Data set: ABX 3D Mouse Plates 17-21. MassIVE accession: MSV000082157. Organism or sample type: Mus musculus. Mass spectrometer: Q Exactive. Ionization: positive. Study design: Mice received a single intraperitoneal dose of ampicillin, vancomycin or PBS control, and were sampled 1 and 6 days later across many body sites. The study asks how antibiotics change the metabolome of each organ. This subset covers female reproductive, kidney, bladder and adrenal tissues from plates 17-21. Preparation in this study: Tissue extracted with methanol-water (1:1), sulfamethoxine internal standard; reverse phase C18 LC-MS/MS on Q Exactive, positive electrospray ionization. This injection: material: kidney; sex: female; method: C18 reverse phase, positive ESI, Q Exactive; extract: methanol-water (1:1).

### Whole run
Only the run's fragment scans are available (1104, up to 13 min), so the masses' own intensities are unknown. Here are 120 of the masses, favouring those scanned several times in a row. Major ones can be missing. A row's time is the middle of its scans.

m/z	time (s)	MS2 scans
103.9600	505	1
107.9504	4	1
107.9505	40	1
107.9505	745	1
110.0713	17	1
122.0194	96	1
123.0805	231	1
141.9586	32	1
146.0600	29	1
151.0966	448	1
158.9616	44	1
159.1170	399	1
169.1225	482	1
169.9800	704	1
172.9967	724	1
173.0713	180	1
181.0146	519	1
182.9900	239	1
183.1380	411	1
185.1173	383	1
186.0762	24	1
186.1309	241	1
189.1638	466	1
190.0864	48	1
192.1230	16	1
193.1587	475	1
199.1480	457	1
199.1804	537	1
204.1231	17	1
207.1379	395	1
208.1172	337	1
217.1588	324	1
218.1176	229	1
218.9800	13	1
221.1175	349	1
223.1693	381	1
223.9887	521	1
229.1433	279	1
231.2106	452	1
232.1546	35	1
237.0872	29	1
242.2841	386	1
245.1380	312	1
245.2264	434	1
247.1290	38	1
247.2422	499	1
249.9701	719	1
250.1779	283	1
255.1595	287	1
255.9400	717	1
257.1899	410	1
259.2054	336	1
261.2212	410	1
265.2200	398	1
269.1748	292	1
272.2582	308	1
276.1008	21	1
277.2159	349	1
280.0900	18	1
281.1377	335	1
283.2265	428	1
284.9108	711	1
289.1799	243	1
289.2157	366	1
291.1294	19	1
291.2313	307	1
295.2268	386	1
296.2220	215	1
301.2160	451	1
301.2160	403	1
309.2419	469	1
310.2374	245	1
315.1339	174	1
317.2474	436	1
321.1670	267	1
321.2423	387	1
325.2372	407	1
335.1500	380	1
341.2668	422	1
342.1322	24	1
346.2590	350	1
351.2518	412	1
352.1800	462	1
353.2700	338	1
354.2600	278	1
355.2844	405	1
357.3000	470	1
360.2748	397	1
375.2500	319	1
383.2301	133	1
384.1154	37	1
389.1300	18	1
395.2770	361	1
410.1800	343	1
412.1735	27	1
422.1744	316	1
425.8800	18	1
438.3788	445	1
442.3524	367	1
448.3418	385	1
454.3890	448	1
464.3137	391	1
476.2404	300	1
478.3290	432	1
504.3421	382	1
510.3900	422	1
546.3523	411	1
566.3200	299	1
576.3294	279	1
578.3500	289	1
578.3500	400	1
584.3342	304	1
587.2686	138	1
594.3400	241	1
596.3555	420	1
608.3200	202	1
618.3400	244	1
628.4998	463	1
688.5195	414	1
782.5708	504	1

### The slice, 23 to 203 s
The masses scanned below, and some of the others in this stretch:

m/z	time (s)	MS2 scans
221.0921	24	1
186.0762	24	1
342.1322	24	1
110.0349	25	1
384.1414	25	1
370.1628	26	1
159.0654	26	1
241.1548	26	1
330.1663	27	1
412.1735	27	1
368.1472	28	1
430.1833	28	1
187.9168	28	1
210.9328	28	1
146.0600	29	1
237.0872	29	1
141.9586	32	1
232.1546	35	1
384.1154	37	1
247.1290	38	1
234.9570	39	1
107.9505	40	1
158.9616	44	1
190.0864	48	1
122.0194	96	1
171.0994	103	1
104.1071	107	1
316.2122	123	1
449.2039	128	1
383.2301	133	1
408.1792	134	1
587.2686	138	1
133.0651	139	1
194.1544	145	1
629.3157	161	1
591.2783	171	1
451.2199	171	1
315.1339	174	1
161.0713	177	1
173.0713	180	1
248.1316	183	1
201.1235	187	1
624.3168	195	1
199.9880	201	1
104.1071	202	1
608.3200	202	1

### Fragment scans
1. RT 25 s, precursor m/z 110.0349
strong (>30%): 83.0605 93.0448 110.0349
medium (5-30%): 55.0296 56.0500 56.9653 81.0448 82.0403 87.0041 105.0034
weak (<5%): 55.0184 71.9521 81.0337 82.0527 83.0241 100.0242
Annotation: Tentative composition C4H4N3O+. This spectrum alone may not be enough to confirm it.

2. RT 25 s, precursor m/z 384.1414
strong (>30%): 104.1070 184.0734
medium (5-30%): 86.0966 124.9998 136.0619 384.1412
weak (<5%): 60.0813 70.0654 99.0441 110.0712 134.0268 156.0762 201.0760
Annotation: A weak lead: LPC 6:2;O2, C14H26NO9P, [M+H]+. (p = 0.69).
Fragment ions:
  384.1412: precursor
  184.0734: C5H15NO4P+
  124.9998: C2H6O4P+
  104.1070: C5H14NO+
  99.0441: C5H7O2+
  86.0966: C5H12N+
  60.0813: C3H10N+

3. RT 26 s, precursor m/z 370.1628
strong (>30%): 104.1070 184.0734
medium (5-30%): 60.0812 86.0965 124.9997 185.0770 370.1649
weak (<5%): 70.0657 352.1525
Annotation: A weak lead: LPC 6:1;O, C14H28NO8P, [M+H]+. (p = 0.86).
Fragment ions:
  370.1649: precursor
  352.1525: C14H27NO7P+ loss of H2O
  184.0734: C5H15NO4P+
  124.9997: C2H6O4P+
  104.1070: C5H14NO+
  86.0965: C5H12N+
  60.0812: C3H10N+

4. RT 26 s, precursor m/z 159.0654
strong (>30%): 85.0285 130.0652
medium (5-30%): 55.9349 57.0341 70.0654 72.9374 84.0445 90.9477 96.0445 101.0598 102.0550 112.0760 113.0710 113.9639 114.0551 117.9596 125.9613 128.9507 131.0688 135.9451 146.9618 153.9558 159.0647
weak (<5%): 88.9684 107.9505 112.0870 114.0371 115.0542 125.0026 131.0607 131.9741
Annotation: Small ions: 114.0551 C5H8NO2+, 113.0710 C5H9N2O+, 102.0550 C4H8NO2+, 101.0598 C5H9O2+, 96.0445 C5H6NO+, 85.0285 C4H5O2+, 84.0445 C4H6NO+, 57.0341 C3H5O+.

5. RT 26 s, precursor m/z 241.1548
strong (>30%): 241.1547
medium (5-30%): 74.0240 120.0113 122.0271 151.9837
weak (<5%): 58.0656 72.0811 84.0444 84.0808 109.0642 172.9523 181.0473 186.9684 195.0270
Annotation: Ion formula C12H21N2O3+; adduct and structure open. This scan alone may not settle the call.

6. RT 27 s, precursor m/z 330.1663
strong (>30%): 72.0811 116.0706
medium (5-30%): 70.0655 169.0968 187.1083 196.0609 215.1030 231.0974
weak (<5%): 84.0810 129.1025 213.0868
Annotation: [M+H]+ of C14H23N3O6; probably Val-Asp-Pro, CC(C)C(N)C(=O)NC(CC(=O)O)C(=O)N1CCCC1C(=O)O or a near isomer. (p = 0.78).
Fragment ions:
  231.0974: C9H15N2O5+ loss of C5H9NO
  215.1030: C9H15N2O4+
  196.0609: C9H10NO4+
  187.1083: C8H15N2O3+
  169.0968: C8H13N2O2+
  116.0706: C5H10NO2+
  72.0811: C4H10N+
  70.0655: C4H8N+

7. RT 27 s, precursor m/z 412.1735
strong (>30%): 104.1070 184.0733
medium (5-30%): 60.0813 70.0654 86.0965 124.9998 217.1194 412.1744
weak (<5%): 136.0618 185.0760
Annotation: A weak lead: LPC 8:2;O2, C16H30NO9P, [M+H]+. (p = 0.62).
Fragment ions:
  412.1744: precursor
  184.0733: C5H15NO4P+
  124.9998: C2H6O4P+
  104.1070: C5H14NO+
  86.0965: C5H12N+
  70.0654: C4H8N+
  60.0813: C3H10N+

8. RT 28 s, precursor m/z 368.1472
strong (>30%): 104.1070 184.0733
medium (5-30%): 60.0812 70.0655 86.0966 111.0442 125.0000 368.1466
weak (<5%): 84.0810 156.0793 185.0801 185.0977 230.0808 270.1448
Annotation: Tentative composition C14H27NO8P+. Another ion of the same compound would help confirm this. (p = 0.56).
Fragment ions:
  368.1466: precursor
  230.0808: C13H12NO3+
  184.0733: C5H15NO4P+
  125.0000: C2H6O4P+
  111.0442: C6H7O2+
  104.1070: C5H14NO+
  86.0966: C5H12N+
  70.0655: C4H8N+
  60.0812: C3H10N+

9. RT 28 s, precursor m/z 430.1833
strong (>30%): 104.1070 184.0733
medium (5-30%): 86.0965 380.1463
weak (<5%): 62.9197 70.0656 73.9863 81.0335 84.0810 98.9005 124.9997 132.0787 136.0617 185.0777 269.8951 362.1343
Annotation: Tentative composition C16H33NO10P+. Another ion of the same compound would help confirm this. (p = 0.77).
Fragment ions:
  380.1463: C15H27NO8P+
  184.0733: C5H15NO4P+
  124.9997: C2H6O4P+
  104.1070: C5H14NO+
  86.0965: C5H12N+
  81.0335: C5H5O+

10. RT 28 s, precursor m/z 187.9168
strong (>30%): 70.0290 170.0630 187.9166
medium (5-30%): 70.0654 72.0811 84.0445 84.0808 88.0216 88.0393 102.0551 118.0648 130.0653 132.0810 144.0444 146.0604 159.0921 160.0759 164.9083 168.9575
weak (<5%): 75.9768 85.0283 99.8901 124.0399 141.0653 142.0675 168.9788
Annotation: Unassigned.

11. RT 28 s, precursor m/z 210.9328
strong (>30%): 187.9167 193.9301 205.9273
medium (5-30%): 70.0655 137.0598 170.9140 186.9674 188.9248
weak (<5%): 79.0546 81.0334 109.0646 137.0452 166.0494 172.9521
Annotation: Reads as inorganic or metal-containing ion. (p = 0.80)

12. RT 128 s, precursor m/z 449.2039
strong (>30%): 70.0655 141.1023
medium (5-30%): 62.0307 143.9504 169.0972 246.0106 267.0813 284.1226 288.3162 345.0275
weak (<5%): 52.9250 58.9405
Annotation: Small ions: 169.0972 C8H13N2O2+, 141.1023 C7H13N2O+, 70.0655 C4H8N+.

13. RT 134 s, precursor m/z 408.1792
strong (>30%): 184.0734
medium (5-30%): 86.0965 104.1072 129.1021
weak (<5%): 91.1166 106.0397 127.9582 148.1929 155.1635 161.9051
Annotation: Small ions: 104.1072 C5H14NO+, 86.0965 C5H12N+.

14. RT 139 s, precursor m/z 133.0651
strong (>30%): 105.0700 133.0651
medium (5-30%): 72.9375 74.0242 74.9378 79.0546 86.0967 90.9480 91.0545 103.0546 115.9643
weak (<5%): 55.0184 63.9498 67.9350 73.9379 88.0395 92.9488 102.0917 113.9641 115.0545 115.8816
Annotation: Losses from the precursor: CO to 105.0700, CH2O to 103.0546. Small ions: 105.0700 C8H9+, 103.0546 C8H7+, 91.0545 C7H7+, 86.0967 C5H12N+, 79.0546 C6H7+.

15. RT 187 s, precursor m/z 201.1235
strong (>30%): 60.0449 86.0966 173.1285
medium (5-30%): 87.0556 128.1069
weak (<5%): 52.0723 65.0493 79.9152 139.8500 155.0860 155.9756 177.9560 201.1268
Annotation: Ion C9H17N2O3+, likely [M+H]+ of C9H16N2O3; structure open. (p = 0.86).
Fragment ions:
  173.1285: C8H17N2O2+ loss of CO
  128.1069: C7H14NO+ loss of C2H3NO2
  87.0556: C3H7N2O+
  86.0966: C5H12N+
  60.0449: C2H6NO+

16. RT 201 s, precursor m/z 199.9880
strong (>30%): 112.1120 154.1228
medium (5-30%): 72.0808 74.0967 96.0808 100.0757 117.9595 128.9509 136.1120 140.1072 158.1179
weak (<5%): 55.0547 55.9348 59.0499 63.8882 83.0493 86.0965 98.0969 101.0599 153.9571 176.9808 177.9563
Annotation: Reads as inorganic or metal-containing ion. This scan alone may not settle the call. (p = 0.78)

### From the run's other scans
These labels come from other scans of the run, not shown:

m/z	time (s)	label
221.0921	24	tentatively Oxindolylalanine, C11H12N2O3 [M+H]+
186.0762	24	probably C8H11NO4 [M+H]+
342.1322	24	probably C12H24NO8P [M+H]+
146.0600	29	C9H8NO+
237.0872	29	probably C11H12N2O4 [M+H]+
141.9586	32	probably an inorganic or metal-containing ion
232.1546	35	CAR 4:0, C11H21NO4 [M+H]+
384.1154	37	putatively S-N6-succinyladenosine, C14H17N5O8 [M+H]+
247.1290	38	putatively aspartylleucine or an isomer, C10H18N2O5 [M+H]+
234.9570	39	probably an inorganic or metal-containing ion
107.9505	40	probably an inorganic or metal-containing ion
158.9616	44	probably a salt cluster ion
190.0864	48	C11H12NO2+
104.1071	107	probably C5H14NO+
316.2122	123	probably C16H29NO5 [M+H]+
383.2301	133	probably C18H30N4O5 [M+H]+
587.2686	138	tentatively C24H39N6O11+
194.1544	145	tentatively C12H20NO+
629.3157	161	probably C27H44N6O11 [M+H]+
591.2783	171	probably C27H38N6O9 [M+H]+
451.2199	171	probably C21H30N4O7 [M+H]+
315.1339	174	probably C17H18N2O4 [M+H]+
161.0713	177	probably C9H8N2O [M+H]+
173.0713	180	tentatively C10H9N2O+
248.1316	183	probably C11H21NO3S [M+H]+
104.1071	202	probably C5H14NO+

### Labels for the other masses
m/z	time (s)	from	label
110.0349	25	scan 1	tentatively C4H4N3O+
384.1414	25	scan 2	tentatively LPC 6:2;O2, C14H26NO9P [M+H]+
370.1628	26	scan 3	tentatively LPC 6:1;O, C14H28NO8P [M+H]+
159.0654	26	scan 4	not assigned
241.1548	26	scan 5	probably C12H21N2O3+
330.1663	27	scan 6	likely Val-Asp-Pro or an isomer, C14H23N3O6 [M+H]+
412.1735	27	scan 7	tentatively LPC 8:2;O2, C16H30NO9P [M+H]+
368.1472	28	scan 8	tentatively C14H27NO8P+
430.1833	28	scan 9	tentatively C16H33NO10P+
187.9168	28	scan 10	not assigned
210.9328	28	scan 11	probably an inorganic or metal-containing ion
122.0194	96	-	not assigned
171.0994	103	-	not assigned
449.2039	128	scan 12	not assigned
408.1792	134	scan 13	not assigned
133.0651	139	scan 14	not assigned
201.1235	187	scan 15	probably C9H16N2O3 [M+H]+
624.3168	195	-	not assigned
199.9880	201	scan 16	probably an inorganic or metal-containing ion
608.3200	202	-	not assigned